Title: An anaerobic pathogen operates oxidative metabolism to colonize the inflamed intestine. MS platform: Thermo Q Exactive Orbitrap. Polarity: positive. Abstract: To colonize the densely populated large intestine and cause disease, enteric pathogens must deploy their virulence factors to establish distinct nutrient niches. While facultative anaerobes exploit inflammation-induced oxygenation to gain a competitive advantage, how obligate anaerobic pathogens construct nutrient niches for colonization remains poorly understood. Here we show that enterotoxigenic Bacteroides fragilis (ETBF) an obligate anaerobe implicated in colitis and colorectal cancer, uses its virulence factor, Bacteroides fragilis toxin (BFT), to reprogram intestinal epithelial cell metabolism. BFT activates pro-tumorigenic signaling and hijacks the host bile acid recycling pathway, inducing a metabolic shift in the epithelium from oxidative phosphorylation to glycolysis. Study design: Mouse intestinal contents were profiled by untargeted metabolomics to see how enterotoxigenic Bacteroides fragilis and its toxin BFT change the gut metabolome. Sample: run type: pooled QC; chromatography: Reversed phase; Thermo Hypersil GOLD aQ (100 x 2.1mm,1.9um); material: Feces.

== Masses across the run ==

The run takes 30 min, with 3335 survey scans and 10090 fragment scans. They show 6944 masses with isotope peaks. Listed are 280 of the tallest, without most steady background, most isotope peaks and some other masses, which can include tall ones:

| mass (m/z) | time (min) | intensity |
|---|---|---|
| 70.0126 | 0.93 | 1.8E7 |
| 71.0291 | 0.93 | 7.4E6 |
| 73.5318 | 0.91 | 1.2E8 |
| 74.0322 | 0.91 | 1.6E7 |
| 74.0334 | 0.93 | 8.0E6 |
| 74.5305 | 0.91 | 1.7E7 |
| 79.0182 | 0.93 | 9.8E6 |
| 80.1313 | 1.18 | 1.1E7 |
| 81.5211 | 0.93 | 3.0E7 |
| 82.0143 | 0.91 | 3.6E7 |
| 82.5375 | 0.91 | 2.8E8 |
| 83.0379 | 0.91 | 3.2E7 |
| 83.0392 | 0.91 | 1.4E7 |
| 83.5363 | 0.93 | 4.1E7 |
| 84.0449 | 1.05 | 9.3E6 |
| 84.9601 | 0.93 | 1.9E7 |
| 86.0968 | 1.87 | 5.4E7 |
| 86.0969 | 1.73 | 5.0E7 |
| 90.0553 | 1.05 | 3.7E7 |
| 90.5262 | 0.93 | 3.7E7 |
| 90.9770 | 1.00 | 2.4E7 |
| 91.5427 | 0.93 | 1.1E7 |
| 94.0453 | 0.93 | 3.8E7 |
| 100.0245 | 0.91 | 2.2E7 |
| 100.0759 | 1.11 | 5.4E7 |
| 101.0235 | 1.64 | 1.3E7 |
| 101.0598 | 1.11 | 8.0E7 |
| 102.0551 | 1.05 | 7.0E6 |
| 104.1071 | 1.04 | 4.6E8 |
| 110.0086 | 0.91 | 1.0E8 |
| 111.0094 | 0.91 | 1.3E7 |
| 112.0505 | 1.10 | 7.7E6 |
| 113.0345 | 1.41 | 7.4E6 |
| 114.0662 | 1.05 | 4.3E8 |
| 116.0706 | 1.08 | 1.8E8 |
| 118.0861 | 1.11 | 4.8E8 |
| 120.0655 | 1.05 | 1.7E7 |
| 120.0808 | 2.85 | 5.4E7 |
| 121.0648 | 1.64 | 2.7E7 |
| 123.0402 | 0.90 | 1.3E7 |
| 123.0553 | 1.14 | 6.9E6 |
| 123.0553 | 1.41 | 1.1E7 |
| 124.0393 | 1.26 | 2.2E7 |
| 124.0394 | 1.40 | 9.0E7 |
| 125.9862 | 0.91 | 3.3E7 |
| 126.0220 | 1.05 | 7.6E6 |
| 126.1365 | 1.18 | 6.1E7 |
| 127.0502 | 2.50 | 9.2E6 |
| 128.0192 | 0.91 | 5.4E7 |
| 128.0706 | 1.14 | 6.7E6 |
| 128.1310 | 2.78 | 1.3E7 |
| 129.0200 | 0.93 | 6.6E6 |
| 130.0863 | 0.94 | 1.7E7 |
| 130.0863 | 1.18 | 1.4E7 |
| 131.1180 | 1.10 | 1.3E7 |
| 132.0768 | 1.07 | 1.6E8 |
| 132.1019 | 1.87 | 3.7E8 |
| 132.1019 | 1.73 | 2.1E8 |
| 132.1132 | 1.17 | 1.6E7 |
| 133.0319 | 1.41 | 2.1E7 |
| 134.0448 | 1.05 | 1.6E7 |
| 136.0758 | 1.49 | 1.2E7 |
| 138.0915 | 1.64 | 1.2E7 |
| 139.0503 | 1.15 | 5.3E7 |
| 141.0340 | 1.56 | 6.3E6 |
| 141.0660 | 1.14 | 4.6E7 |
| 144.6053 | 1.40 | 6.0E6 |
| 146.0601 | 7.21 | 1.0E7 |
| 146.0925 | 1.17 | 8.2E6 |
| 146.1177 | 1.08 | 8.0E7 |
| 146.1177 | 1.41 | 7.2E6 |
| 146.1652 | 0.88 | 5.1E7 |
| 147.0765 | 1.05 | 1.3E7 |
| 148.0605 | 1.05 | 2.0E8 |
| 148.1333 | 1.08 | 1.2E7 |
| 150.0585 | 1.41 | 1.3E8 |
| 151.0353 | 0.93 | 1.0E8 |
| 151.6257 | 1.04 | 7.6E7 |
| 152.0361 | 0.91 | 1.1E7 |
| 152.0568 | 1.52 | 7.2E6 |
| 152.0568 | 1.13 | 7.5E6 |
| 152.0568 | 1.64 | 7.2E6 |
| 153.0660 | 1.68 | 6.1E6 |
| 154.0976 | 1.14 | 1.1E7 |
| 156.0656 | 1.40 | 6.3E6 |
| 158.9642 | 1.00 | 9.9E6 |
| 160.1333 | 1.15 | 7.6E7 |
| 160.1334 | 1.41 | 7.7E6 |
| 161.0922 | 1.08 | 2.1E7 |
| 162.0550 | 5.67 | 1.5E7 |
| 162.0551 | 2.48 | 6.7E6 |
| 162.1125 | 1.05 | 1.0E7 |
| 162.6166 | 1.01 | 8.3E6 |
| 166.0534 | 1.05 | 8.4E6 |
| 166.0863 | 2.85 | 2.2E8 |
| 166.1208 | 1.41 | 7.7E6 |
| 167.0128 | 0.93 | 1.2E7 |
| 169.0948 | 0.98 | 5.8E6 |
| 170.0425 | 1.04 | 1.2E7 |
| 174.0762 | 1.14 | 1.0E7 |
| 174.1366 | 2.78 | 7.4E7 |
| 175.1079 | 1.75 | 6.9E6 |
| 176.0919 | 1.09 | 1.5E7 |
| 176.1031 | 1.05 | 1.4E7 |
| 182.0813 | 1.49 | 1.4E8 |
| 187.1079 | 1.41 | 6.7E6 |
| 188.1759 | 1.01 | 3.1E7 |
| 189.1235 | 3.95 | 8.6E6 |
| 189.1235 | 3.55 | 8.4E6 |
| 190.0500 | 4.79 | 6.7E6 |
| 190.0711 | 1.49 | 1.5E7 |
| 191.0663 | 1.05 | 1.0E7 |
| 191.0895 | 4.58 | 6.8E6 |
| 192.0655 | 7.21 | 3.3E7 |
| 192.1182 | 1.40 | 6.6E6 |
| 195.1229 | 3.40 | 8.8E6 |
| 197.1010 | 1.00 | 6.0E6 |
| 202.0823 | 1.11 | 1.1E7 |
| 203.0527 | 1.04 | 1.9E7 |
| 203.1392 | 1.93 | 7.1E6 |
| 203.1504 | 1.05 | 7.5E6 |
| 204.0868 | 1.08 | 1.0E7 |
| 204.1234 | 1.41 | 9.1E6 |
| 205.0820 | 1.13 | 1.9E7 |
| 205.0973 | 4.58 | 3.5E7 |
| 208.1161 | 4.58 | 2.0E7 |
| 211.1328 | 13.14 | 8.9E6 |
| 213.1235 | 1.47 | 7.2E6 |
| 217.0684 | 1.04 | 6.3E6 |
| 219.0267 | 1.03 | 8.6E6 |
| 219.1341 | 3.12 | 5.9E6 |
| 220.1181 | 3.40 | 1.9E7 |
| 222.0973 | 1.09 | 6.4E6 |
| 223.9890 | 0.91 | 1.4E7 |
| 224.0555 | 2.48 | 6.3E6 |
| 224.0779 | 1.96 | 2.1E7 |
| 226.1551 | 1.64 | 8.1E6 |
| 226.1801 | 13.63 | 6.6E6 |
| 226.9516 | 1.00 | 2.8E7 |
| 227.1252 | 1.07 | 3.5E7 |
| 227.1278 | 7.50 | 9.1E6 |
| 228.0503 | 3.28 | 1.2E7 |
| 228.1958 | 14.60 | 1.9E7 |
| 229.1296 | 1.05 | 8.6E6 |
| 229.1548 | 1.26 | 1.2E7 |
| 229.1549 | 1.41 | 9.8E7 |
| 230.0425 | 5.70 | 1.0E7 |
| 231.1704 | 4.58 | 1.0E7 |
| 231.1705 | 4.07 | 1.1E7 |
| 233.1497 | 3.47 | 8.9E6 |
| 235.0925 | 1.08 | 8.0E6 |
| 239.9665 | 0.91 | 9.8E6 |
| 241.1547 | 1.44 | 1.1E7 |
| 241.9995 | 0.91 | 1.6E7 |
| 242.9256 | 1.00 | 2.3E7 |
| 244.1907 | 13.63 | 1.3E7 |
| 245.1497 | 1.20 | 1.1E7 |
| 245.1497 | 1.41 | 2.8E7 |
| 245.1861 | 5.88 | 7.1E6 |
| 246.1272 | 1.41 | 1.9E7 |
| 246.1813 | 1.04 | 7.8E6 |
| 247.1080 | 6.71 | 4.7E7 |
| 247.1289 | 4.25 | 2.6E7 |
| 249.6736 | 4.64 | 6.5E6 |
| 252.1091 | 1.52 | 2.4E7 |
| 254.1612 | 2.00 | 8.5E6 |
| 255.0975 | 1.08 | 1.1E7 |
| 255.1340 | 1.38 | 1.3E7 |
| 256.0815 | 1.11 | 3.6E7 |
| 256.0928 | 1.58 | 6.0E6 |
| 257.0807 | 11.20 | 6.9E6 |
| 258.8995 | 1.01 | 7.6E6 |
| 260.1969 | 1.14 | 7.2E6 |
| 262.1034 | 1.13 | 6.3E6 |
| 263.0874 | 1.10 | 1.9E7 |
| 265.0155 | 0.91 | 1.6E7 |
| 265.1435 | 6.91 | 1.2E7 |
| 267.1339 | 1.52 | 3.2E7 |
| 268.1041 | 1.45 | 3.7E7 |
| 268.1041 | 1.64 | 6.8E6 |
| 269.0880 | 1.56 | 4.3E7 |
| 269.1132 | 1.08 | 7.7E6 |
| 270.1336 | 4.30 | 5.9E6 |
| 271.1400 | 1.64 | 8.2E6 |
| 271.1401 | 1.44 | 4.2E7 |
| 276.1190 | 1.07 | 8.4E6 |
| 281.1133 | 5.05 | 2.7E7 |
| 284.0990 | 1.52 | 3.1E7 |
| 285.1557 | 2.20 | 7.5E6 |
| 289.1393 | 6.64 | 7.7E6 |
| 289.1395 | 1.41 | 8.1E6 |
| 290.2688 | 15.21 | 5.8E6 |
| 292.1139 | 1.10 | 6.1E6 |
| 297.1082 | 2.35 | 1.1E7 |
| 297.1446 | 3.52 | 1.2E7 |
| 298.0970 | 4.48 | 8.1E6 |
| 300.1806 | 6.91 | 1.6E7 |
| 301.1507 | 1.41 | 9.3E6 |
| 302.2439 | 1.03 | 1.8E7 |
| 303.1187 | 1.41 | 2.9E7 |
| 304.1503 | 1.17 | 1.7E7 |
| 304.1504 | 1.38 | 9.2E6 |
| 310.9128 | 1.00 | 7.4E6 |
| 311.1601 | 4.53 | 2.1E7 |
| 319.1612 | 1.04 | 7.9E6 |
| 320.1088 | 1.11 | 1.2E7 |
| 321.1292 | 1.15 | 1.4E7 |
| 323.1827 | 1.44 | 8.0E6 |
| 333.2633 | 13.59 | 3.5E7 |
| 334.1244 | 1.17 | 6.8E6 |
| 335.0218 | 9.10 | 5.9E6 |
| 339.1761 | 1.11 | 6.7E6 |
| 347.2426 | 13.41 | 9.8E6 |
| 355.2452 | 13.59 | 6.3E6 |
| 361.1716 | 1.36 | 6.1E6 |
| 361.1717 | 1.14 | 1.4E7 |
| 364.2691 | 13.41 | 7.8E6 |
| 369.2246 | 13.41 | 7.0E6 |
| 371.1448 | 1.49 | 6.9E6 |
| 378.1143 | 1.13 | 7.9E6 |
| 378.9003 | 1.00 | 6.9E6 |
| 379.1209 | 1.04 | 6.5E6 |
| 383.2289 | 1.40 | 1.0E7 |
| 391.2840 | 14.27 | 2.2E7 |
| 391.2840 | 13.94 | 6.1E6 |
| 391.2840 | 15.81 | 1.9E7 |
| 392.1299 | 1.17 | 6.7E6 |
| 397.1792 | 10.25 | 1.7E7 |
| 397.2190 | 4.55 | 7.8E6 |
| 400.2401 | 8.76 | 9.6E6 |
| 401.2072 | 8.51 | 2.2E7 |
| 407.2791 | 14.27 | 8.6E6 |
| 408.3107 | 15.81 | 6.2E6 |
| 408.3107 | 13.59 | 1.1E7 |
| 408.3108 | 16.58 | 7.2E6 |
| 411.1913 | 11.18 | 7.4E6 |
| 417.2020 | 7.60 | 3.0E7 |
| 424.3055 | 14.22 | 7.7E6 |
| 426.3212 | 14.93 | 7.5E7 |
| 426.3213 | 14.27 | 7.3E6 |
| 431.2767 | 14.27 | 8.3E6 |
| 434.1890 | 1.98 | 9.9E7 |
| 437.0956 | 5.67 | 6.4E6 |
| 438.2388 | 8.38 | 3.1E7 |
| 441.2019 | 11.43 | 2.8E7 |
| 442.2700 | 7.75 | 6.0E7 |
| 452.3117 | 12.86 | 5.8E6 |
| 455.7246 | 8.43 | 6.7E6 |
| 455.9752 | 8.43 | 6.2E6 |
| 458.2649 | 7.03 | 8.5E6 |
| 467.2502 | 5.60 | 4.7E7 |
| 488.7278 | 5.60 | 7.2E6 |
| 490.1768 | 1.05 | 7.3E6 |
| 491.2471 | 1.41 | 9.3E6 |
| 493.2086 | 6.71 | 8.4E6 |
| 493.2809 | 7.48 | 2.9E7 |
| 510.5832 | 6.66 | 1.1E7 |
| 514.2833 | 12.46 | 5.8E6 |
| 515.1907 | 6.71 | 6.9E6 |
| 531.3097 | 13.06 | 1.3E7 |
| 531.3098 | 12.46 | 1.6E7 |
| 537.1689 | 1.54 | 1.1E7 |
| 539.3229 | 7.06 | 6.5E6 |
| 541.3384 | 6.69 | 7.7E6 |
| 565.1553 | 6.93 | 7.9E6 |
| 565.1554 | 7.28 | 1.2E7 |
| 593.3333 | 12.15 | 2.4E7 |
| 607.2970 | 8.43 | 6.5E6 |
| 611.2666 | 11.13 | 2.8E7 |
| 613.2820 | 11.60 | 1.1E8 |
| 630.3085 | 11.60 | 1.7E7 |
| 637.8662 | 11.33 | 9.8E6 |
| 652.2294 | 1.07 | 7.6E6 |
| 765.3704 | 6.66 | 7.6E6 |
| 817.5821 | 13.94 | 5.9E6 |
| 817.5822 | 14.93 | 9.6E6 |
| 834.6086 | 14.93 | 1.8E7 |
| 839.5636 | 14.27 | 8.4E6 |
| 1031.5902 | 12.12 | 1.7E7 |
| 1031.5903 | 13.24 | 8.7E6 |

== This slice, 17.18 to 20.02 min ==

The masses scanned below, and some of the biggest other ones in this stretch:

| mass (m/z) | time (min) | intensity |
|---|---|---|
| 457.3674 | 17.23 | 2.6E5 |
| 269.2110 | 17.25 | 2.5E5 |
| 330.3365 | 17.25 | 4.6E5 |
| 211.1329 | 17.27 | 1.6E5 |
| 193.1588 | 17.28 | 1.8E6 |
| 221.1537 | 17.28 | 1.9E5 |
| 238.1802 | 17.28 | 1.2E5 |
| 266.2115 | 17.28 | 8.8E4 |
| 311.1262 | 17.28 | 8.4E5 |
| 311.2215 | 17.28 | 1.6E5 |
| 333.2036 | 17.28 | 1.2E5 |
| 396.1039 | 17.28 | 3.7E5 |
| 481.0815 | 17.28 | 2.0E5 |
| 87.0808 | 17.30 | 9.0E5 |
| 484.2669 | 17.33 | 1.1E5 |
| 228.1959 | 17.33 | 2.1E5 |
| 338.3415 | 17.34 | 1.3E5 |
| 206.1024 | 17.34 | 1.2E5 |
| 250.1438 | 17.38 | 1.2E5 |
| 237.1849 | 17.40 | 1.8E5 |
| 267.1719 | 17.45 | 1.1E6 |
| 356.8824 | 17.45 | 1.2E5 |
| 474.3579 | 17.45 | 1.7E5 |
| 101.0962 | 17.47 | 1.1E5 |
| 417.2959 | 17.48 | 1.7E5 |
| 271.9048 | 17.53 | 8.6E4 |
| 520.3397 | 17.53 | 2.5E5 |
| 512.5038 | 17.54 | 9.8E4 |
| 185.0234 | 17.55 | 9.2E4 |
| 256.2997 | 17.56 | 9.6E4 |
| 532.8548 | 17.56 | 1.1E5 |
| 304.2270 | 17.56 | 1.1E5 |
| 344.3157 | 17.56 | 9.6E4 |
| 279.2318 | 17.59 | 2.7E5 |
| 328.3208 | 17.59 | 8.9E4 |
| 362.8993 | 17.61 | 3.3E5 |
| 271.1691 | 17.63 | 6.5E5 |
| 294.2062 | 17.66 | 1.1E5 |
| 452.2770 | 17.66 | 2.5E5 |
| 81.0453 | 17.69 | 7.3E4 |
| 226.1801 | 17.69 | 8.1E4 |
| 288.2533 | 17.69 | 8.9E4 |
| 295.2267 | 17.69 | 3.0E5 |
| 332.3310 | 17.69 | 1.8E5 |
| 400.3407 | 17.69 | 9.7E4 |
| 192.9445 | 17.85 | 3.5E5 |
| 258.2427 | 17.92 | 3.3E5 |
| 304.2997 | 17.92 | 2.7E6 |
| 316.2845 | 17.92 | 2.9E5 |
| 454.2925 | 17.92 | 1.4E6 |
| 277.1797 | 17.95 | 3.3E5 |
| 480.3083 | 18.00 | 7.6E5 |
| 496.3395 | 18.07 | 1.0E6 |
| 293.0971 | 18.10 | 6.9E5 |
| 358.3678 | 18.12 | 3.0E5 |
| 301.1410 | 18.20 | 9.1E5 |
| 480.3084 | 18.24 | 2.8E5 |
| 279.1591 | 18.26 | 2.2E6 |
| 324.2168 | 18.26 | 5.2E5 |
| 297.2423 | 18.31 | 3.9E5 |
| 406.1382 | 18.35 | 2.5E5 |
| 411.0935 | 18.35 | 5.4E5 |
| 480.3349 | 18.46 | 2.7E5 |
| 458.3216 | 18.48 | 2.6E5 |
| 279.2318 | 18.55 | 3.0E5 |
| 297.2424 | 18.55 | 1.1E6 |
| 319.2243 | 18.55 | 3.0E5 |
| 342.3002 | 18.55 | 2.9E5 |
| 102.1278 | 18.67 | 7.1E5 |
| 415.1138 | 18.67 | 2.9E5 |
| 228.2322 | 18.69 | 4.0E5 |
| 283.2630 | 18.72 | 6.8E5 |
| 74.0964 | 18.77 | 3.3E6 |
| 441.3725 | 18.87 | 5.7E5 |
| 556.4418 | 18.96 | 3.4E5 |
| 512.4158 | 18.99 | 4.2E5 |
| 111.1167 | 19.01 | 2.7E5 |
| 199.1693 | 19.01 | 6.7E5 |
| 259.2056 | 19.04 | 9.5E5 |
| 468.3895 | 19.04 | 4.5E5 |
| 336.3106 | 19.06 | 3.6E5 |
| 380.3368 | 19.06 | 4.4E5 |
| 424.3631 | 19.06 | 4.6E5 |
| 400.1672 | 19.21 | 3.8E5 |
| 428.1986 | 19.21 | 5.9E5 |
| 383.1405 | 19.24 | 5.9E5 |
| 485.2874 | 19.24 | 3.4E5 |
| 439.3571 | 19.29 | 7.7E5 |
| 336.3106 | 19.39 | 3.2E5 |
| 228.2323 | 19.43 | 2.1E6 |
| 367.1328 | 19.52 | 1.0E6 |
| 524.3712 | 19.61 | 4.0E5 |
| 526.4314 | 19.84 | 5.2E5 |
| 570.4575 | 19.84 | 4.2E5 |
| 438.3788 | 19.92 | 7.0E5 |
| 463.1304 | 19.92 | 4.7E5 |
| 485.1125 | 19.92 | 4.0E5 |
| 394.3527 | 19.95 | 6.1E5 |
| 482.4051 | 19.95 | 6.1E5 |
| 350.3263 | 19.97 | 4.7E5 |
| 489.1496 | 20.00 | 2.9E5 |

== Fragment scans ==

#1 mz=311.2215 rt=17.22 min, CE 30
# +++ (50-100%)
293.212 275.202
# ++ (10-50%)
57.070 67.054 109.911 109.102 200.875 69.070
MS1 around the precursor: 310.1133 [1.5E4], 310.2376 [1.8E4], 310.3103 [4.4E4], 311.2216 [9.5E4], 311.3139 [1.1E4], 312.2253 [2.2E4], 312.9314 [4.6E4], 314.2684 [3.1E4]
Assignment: Composition C18H31O4+; not identified further. Estimated probability 0.98.
Assigned peaks: 293.212 C18H29O3+; 109.102 C8H13+; 69.070 C5H9+; 67.054 C5H7+; 57.070 C4H9+

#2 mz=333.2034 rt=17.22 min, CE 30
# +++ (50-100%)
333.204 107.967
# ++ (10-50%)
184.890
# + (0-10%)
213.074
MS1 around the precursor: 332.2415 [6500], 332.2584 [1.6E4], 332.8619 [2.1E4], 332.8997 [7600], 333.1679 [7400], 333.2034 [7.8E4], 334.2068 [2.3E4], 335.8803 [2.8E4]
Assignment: Composition C18H30NaO4+; not identified further. This ion alone may not settle the call.

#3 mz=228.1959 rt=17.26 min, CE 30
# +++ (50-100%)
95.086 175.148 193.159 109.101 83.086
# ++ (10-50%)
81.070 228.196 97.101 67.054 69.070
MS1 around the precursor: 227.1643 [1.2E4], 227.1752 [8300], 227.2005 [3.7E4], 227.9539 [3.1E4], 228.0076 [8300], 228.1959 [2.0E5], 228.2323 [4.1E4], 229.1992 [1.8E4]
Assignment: Composition C13H26NO2+; not identified further. Estimated probability 1.00. Class: Fatty Acyls.
Assigned peaks: 228.196 C13H26NO2+ (precursor); 193.159 C13H21O+; 175.148 C13H19+; 109.101 C8H13+; 97.101 C7H13+; 95.086 C7H11+; 83.086 C6H11+; 81.070 C6H9+; 69.070 C5H9+; 67.054 C5H7+

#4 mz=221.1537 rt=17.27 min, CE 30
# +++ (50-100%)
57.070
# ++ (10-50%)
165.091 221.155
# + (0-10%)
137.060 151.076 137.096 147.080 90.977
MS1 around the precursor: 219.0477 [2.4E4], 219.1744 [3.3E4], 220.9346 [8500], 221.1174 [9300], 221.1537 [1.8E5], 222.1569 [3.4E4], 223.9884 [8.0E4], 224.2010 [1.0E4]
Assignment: Composition C14H21O2+; not identified further. Estimated probability 1.00. Class: Prenol lipids.
Assigned peaks: 221.155 C14H21O2+ (precursor); 165.091 C10H13O2+; 151.076 C9H11O2+; 137.096 C9H13O+; 137.060 C8H9O2+; 57.070 C4H9+

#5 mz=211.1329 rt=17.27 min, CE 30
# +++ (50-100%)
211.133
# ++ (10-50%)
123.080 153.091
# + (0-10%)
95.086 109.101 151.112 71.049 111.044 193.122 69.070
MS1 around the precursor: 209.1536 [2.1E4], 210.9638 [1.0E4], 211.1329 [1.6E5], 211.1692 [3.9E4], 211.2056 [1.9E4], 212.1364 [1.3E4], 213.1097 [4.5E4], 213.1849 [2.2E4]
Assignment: Composition C12H19O3+; not identified further. Estimated probability 1.00.
Assigned peaks: 211.133 C12H19O3+ (precursor); 193.122 C12H17O2+; 153.091 C9H13O2+; 151.112 C10H15O+; 123.080 C8H11O+; 111.044 C6H7O2+; 109.101 C8H13+; 95.086 C7H11+; 71.049 C4H7O+; 69.070 C5H9+

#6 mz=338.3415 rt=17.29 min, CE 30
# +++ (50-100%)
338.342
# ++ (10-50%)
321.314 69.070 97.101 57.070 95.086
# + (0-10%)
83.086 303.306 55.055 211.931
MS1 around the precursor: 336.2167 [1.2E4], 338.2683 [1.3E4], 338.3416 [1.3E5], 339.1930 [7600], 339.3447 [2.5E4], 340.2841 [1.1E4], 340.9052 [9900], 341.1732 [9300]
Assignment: Composition C22H44NO+; not identified further. Estimated probability 1.00.
Assigned peaks: 338.342 C22H44NO+ (precursor); 321.314 C22H41O+; 303.306 C22H39+; 97.101 C7H13+; 95.086 C7H11+; 83.086 C6H11+; 69.070 C5H9+; 57.070 C4H9+; 55.055 C4H7+

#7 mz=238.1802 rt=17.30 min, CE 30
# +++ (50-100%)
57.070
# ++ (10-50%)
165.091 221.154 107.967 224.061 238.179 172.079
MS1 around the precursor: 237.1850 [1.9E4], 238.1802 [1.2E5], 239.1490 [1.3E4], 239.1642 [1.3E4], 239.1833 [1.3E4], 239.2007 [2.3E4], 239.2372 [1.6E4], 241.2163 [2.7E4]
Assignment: [M+NH4]+ of C14H20O2; best candidate, uncertain: 2,6-Di-tert-butyl-1,4-benzoquinone, CC(C)(C)C1=CC(=O)C=C(C(C)(C)C)C1=O. Estimated probability 0.59.
Assigned peaks: 238.179 C14H24NO2+ (precursor); 221.154 C14H21O2+; 165.091 C10H13O2+; 57.070 C4H9+
Candidates for C14H20O2 [M+NH4]+, with the chance of each: 2,6-Di-tert-butyl-1,4-benzoquinone, CC(C)(C)C1=CC(=O)C=C(C(C)(C)C)C1=O: 0.59; CC(C)(C)C1=CC(=O)C(C(C)(C)C)=CC1=O: 0.12; none of these: 0.29

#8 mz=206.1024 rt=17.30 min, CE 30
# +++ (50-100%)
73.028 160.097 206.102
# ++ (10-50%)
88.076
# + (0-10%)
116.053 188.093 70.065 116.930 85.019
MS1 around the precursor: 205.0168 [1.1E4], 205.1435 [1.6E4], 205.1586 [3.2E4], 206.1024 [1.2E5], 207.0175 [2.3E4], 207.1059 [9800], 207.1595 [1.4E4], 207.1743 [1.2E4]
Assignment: Ion C8H16NO5+, likely [M+H]+ of C8H15NO5; structure open. Estimated probability 0.87. Class: Carboxylic acids and derivatives.
Assigned peaks: 206.102 C8H16NO5+ (precursor); 188.093 C8H14NO4+; 160.097 C7H14NO3+; 88.076 C4H10NO+; 73.028 C3H5O2+; 70.065 C4H8N+
Candidates for C8H15NO5 [M+H]+, with the chance of each: O=COCCN(CCO)CCOC=O (in silico): 0.12; none of these: 0.88

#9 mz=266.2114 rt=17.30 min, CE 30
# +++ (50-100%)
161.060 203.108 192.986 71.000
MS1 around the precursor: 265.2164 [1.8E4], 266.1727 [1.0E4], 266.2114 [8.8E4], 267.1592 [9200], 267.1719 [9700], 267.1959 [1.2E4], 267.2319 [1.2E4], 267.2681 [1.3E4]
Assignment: Best ion formula, uncertain: C16H28NO2+.

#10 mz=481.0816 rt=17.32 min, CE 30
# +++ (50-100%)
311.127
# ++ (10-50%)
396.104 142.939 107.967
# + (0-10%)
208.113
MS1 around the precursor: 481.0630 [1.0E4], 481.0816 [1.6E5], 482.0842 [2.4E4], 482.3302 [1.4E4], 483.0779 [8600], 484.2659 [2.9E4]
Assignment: Ranked ion formulas (unconfirmed): C23H23FKN2O2S2+, score 0.16.

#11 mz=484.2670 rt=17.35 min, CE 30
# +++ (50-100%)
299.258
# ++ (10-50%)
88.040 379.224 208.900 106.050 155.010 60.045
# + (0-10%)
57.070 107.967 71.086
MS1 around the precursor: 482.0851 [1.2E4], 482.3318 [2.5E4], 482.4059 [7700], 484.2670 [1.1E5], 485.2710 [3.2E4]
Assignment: A weak lead: LPS 15:0, C21H42NO9P, [M+H]+. Estimated probability 0.57.
Assigned peaks: 379.224 C18H36O6P+; 299.258 C18H35O3+; 155.010 C3H8O5P+; 106.050 C3H8NO3+; 88.040 C3H6NO2+; 71.086 C5H11+; 60.045 C2H6NO+; 57.070 C4H9+

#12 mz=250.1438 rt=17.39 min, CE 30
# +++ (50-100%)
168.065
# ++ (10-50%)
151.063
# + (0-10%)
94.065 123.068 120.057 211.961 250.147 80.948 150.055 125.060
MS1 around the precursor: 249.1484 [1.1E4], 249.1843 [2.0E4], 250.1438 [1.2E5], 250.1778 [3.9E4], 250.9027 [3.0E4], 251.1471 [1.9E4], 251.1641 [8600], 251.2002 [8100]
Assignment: Composition C14H20NO3+; not identified further. Estimated probability 0.96.
Assigned peaks: 168.065 C8H10NO3+; 151.063 C8H9NO2+•; 150.055 C8H8NO2+; 125.060 C7H9O2+; 94.065 C6H8N+

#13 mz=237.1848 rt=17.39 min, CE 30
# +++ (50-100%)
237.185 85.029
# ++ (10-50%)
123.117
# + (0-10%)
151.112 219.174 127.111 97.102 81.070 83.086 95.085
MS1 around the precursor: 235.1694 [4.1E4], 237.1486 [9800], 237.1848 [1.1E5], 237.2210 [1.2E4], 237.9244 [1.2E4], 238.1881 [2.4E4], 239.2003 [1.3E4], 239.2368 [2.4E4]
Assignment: Composition C15H25O2+; not identified further. Estimated probability 0.99.
Assigned peaks: 237.185 C15H25O2+ (precursor); 219.174 C15H23O+; 151.112 C10H15O+; 127.111 C8H15O+; 123.117 C9H15+; 97.102 C7H13+; 95.085 C7H11+; 85.029 C4H5O2+; 83.086 C6H11+; 81.070 C6H9+

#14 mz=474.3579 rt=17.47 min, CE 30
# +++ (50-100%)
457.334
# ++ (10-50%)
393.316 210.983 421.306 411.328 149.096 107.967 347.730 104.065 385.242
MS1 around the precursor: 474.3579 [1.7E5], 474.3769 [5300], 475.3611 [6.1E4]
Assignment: Composition C29H48NO4+; not identified further. A better scan would help confirm this.

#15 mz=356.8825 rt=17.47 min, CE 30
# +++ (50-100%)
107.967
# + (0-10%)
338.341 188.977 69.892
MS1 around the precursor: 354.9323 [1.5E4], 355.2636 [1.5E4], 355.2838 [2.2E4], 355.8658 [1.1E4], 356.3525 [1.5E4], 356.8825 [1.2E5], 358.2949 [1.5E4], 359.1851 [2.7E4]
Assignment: Likely inorganic or metal-containing ion. Estimated probability 0.65.

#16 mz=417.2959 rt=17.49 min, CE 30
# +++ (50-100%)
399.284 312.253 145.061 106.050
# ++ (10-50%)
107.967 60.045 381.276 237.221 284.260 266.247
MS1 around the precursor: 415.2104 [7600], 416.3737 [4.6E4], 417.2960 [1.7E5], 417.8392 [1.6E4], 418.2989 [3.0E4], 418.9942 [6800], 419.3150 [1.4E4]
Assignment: Ion C21H41N2O6+, likely [M+H]+ of C21H40N2O6; structure open. Estimated probability 0.95. Class: Carboxylic acids and derivatives.
Assigned peaks: 399.284 C21H39N2O5+; 381.276 C21H37N2O4+; 312.253 C18H34NO3+; 266.247 C17H32NO+; 237.221 C16H29O+; 145.061 C5H9N2O3+; 106.050 C3H8NO3+; 60.045 C2H6NO+
Candidates for C21H40N2O6 [M+H]+, with the chance of each: CCCCCCCCCCCCCC(O)CC(=O)NCC(=O)NC(CO)C(=O)O (in silico): 0.20; CC(C)CCCCCCCCCCC(O)CC(=O)NCC(=O)NC(CO)C(=O)O (in silico): 0.04; none of these: 0.76

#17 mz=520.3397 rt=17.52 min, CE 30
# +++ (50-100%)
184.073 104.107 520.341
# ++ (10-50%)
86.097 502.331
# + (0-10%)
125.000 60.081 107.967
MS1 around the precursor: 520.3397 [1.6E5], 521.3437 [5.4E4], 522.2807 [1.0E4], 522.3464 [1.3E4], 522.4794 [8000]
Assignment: Level 3: LPC 18:2 | C26H50NO7P | [M+H]+.
Assigned peaks: 520.341 C26H51NO7P+ (precursor); 502.331 C26H49NO6P+; 184.073 C5H15NO4P+; 125.000 C2H6O4P+; 104.107 C5H14NO+; 86.097 C5H12N+; 60.081 C3H10N+

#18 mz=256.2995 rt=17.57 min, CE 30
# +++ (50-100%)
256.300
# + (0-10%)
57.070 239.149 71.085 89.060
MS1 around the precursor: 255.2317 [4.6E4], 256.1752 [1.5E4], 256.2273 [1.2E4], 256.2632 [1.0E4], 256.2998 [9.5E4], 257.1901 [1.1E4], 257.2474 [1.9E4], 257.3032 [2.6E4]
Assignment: Composition C17H38N+; not identified further. Estimated probability 0.95. Class: Organonitrogen compounds.
Assigned peaks: 256.300 C17H38N+ (precursor); 71.085 C5H11+; 57.070 C4H9+

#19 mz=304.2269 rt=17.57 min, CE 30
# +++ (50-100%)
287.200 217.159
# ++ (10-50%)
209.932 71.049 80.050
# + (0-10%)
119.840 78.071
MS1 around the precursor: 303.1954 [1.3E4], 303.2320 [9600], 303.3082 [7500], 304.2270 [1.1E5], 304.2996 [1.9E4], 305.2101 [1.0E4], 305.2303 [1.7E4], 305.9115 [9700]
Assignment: Composition C19H30NO2+; not identified further. Estimated probability 0.99.
Assigned peaks: 287.200 C19H27O2+; 217.159 C15H21O+; 71.049 C4H7O+

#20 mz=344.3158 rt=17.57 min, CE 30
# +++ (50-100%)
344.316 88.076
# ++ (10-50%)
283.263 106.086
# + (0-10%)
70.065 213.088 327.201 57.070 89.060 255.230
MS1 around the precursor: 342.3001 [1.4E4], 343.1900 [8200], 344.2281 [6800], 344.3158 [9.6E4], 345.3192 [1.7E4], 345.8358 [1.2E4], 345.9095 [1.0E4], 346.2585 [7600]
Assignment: Tentatively N,N-bis(2-hydroxyethyl)hexadecanamide, CCCCCCCCCCCCCCCC(=O)N(CCO)CCO or a related isomer (C20H41NO3, [M+H]+). Estimated probability 0.64. Class: Fatty Acyls.
Assigned peaks: 344.316 C20H42NO3+ (precursor); 283.263 C18H35O2+; 106.086 C4H12NO2+; 88.076 C4H10NO+; 70.065 C4H8N+; 57.070 C4H9+

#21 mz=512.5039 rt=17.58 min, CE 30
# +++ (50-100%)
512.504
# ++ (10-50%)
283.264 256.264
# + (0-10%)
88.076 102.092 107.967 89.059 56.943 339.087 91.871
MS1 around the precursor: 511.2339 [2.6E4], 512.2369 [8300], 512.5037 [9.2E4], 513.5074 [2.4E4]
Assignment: Composition C32H66NO3+; not identified further. Estimated probability 0.99.
Assigned peaks: 512.504 C32H66NO3+ (precursor); 283.264 C18H35O2+; 256.264 C16H34NO+; 102.092 C5H12NO+; 88.076 C4H10NO+

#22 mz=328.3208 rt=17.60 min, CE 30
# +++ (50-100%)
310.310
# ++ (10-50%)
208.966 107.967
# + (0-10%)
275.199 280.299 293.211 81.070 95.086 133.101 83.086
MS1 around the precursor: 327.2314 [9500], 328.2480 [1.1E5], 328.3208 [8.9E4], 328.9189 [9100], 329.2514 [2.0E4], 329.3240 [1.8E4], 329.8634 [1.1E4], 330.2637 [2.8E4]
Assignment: Composition C20H42NO2+; not identified further. Estimated probability 0.97.
Assigned peaks: 310.310 C20H40NO+; 280.299 C19H38N+; 133.101 C10H13+; 95.086 C7H11+; 83.086 C6H11+; 81.070 C6H9+
Candidates for C20H41NO2 [M+H]+, with the chance of each: 2-aminoicosanoic acid, CCCCCCCCCCCCCCCCCCC(N)C(=O)O: 0.05; N,N-Dimethylsphingosine, CCCCCCCCCCCCCC=CC(O)C(CO)N(C)C: 0.04; 6-(tetradecylamino)hexanoic acid, CCCCCCCCCCCCCCNCCCCCC(=O)O: 0.03; none of these: 0.88

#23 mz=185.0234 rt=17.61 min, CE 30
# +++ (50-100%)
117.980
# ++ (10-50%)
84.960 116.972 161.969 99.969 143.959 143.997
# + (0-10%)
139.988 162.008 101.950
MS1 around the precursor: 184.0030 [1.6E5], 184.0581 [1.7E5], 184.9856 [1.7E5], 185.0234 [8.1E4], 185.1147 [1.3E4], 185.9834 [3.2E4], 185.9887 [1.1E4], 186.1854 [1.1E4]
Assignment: Likely inorganic or metal-containing ion. Estimated probability 0.80. The spectrum may be mixed.

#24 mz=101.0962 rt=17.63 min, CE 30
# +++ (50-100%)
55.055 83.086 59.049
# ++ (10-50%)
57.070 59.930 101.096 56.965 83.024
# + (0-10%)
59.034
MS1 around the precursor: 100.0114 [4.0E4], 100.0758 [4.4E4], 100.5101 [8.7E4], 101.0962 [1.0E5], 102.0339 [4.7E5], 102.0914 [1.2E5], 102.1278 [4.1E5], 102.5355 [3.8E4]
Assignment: Ion C6H13O+, likely [M+H]+ of C6H12O; structure open. Estimated probability 0.89. The spectrum may be mixed.
Assigned peaks: 101.096 C6H13O+ (precursor); 83.086 C6H11+; 59.049 C3H7O+; 57.070 C4H9+; 55.055 C4H7+
Candidates for C6H12O [M+H]+, with the chance of each: Methyl isobutyl ketone, CC(=O)CC(C)C: 0.34; 3-Hexen-1-ol, CCC=CCCO: 0.03; Ethyl isopropyl ketone, CCC(=O)C(C)C: 0.03; none of these: 0.60

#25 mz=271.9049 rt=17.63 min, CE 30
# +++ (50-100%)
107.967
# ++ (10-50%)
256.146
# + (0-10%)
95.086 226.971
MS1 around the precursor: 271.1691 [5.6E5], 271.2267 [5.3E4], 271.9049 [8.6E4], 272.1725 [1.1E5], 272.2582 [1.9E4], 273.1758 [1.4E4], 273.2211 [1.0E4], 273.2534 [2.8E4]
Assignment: Likely inorganic or metal-containing ion. Estimated probability 0.65. The spectrum may be mixed.

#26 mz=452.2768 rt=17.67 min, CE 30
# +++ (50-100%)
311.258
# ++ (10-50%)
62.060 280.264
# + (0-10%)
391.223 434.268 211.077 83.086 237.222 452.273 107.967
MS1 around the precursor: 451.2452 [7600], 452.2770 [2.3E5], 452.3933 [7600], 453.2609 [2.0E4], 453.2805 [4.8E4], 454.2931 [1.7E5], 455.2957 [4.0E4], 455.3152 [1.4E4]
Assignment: Level 3: LPE 16:1 | C21H42NO7P | [M+H]+.
Assigned peaks: 452.273 C21H43NO7P+ (precursor); 434.268 C21H41NO6P+; 391.223 C19H36O6P+; 311.258 C19H35O3+; 280.264 C18H34NO+; 83.086 C6H11+; 62.060 C2H8NO+

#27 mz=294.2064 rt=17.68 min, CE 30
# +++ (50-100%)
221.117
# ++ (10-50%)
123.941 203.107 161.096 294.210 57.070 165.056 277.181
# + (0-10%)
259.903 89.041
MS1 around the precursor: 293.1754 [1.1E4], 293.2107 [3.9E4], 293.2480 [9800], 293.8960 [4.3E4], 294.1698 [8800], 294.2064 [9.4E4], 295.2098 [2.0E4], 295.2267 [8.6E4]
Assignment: Composition C17H28NO3+; not identified further. Estimated probability 1.00.
Assigned peaks: 294.210 C17H28NO3+ (precursor); 277.181 C17H25O3+; 221.117 C13H17O3+; 165.056 C9H9O3+; 161.096 C11H13O+; 57.070 C4H9+

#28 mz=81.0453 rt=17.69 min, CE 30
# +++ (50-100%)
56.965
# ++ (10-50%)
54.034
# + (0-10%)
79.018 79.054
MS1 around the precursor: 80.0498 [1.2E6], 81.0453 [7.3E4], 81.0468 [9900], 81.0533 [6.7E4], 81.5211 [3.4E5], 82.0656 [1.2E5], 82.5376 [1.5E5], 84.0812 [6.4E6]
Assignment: By mass alone: 54.034 C3H4N+. The spectrum may be mixed.

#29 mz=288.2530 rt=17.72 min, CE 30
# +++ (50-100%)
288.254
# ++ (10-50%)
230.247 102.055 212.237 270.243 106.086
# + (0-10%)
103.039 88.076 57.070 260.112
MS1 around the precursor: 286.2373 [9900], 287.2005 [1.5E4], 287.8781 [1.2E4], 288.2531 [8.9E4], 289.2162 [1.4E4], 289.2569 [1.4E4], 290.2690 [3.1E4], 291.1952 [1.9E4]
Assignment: Ion C16H34NO3+, likely [M+H]+ of C16H33NO3; structure open. Estimated probability 0.94.
Assigned peaks: 288.254 C16H34NO3+ (precursor); 270.243 C16H32NO2+; 230.247 C14H32NO+; 212.237 C14H30N+; 106.086 C4H12NO2+; 103.039 C4H7O3+; 102.055 C4H8NO2+; 88.076 C4H10NO+; 57.070 C4H9+

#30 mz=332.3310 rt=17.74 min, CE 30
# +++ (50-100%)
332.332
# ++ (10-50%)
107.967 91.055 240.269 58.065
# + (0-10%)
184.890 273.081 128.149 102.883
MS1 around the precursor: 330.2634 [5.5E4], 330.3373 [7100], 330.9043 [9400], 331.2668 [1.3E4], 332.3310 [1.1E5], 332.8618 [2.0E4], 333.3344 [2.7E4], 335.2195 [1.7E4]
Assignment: [M]+ of C23H42N: Benzyl-dimethyl-tetradecylammonium, CCCCCCCCCCCCCC[N+](C)(C)Cc1ccccc1, or an isomer much like it. Estimated probability 0.91. Class: Benzene and substituted derivatives.
Assigned peaks: 332.332 C23H42N+ (precursor); 240.269 C16H34N+; 91.055 C7H7+; 58.065 C3H8N+

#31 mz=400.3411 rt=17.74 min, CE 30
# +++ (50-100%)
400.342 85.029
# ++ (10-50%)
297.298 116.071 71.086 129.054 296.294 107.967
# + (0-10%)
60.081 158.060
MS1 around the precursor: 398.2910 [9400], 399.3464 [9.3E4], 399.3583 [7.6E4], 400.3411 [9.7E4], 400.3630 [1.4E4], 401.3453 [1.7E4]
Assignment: Best ion formula, uncertain: C23H46NO4+. Estimated probability 0.84. Class: Fatty Acyls.
Assigned peaks: 400.342 C23H46NO4+ (precursor); 296.294 C19H38NO+; 129.054 C6H9O3+; 116.071 C5H10NO2+; 85.029 C4H5O2+; 71.086 C5H11+; 60.081 C3H10N+

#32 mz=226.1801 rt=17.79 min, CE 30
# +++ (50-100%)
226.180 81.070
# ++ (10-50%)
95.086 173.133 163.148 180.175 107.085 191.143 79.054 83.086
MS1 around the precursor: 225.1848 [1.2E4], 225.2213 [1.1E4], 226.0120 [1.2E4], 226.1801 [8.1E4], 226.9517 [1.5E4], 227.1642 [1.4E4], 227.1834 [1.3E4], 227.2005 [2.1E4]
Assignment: Composition C13H24NO2+; not identified further. Estimated probability 0.98.
Assigned peaks: 226.180 C13H24NO2+ (precursor); 191.143 C13H19O+; 180.175 C12H22N+; 173.133 C13H17+; 163.148 C12H19+; 107.085 C8H11+; 95.086 C7H11+; 83.086 C6H11+; 81.070 C6H9+; 79.054 C6H7+

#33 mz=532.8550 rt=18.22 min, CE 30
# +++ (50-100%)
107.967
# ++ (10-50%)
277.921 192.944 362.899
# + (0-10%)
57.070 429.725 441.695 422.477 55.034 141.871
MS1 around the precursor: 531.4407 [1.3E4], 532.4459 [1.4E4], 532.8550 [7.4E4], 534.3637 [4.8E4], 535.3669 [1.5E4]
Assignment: Likely inorganic or metal-containing ion. Estimated probability 0.80.

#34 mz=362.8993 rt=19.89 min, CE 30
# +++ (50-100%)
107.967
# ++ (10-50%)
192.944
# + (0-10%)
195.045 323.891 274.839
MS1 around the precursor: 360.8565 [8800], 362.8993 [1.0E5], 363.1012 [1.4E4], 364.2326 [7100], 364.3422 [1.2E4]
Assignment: Likely salt cluster ion: N4O12Na5+. Estimated probability 0.97.

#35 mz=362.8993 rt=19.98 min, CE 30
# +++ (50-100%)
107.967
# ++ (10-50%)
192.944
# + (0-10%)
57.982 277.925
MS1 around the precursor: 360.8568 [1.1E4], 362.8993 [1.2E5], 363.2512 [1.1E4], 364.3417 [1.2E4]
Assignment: Likely salt cluster ion: N4O12Na5+. Estimated probability 0.97.

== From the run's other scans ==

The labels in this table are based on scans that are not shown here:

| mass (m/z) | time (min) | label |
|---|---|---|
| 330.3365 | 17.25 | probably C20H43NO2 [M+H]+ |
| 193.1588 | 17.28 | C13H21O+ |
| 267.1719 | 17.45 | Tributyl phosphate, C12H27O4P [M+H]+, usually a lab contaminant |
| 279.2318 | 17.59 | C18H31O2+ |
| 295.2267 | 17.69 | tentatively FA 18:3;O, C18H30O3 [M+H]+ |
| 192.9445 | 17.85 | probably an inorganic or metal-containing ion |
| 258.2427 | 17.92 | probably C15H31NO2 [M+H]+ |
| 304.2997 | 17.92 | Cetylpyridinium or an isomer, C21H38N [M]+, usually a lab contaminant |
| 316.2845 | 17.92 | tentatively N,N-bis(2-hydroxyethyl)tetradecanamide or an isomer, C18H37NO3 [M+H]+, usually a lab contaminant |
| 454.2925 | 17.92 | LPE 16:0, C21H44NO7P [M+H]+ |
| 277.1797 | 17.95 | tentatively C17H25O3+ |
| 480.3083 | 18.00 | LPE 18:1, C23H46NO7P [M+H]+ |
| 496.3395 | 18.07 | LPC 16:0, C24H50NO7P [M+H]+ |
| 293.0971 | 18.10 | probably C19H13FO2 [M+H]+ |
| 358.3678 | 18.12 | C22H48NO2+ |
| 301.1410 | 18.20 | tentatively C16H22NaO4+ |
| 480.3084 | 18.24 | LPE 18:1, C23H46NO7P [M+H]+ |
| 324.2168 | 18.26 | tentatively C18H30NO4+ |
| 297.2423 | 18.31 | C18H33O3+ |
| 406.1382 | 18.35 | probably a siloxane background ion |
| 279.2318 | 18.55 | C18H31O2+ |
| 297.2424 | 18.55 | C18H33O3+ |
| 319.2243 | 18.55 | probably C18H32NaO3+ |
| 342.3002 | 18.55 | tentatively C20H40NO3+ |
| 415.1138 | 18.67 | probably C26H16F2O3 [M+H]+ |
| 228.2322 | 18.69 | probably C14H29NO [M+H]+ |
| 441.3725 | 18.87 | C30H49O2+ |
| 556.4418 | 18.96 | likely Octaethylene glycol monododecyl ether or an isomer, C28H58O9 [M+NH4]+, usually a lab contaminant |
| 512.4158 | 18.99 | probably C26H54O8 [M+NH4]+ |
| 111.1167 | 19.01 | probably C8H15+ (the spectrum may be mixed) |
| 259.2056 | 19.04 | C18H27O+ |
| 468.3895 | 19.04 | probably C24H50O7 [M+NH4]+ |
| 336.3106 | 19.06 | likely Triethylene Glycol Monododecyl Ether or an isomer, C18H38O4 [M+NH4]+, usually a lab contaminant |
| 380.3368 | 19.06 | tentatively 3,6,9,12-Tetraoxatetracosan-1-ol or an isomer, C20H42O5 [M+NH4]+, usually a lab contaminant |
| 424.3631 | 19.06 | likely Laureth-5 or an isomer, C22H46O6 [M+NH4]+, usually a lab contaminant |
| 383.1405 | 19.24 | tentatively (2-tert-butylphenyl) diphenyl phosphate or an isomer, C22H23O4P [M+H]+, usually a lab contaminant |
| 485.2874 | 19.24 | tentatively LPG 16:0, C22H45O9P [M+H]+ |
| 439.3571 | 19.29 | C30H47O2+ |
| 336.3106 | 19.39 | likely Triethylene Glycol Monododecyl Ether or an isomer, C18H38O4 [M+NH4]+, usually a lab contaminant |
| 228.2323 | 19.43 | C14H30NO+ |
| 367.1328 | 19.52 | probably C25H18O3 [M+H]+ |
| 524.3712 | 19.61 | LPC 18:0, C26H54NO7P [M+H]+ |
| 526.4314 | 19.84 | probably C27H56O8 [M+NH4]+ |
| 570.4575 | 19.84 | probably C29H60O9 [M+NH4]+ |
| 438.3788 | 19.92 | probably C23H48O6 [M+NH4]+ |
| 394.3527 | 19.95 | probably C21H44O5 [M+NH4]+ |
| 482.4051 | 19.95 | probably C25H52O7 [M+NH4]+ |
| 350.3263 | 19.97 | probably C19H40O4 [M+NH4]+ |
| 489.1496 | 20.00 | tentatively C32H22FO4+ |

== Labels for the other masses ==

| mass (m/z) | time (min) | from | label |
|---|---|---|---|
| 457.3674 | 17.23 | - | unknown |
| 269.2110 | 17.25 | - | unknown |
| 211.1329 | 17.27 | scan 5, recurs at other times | C12H19O3+ (perhaps background, or a peak's tail) |
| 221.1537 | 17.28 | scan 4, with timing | probably [M+H]+ of the molecule that gives 238.1802 (tentatively 2,6-Di-tert-butyl-1,4-benzoquinone), usually a lab contaminant |
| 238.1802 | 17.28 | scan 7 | tentatively 2,6-Di-tert-butyl-1,4-benzoquinone, C14H20O2 [M+NH4]+, usually a lab contaminant |
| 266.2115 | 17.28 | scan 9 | tentatively C16H28NO2+ |
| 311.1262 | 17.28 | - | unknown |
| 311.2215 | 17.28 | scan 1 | C18H31O4+ |
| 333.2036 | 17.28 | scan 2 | probably C18H30NaO4+ |
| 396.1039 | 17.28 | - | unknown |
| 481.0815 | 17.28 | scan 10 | unknown |
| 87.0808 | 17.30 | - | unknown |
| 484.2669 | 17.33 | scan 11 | tentatively LPS 15:0, C21H42NO9P [M+H]+ |
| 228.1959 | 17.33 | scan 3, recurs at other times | C13H26NO2+ (perhaps background, or a peak's tail) |
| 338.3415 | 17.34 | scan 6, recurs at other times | C22H44NO+ (perhaps background, or a peak's tail) |
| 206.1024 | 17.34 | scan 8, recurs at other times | probably C8H15NO5 [M+H]+ (perhaps background, or a peak's tail) |
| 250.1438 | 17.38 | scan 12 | C14H20NO3+ |
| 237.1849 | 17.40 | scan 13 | C15H25O2+ |
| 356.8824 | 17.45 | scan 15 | probably an inorganic or metal-containing ion |
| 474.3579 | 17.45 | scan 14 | probably C29H48NO4+ |
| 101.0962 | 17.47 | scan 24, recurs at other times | probably C6H12O [M+H]+ (the spectrum may be mixed) (perhaps background, or a peak's tail) |
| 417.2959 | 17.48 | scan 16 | probably C21H40N2O6 [M+H]+ |
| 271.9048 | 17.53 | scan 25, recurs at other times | probably an inorganic or metal-containing ion (perhaps background, or a peak's tail) |
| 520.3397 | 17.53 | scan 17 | LPC 18:2, C26H50NO7P [M+H]+ |
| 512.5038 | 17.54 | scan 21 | C32H66NO3+ |
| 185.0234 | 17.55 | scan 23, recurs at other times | probably an inorganic or metal-containing ion (perhaps background, or a peak's tail) |
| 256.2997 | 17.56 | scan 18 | C17H38N+ |
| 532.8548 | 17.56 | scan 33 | probably an inorganic or metal-containing ion |
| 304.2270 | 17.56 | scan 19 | C19H30NO2+ |
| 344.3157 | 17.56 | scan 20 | tentatively N,N-bis(2-hydroxyethyl)hexadecanamide or an isomer, C20H41NO3 [M+H]+, usually a lab contaminant |
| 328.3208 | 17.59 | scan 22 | C20H42NO2+ |
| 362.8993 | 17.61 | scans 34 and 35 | probably a salt cluster ion |
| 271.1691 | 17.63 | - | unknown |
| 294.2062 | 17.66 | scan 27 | C17H28NO3+ |
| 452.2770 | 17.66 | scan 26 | LPE 16:1, C21H42NO7P [M+H]+ |
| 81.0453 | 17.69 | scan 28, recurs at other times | unknown (perhaps background, or a peak's tail) |
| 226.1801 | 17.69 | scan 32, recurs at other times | C13H24NO2+ (perhaps background, or a peak's tail) |
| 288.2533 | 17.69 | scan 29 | probably C16H33NO3 [M+H]+ |
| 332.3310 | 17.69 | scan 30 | Benzyl-dimethyl-tetradecylammonium or an isomer, C23H42N [M]+, usually a lab contaminant |
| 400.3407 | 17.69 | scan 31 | tentatively C23H46NO4+ |
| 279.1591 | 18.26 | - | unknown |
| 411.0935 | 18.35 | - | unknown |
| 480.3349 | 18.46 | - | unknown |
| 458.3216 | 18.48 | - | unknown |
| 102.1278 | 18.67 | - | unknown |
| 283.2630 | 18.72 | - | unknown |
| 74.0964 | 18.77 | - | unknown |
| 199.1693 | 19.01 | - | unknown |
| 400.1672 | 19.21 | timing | probably [M+NH4]+ of the molecule that gives 383.1405 (tentatively (2-tert-butylphenyl) diphenyl phosphate or an isomer), usually a lab contaminant |
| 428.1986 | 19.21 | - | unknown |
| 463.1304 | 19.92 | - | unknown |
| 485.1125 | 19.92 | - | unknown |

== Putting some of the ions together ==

- At 17.28 min, 2 masses probably come from one molecule, tentatively 2,6-Di-tert-butyl-1,4-benzoquinone (C14H20O2), usually a lab contaminant: 238.1802 [M+NH4]+ and 221.1537 [M+H]+.
- At 19.24 min, 2 masses probably come from one molecule, tentatively (2-tert-butylphenyl) diphenyl phosphate or an isomer (C22H23O4P), usually a lab contaminant: 383.1405 [M+H]+ and 400.1672 [M+NH4]+.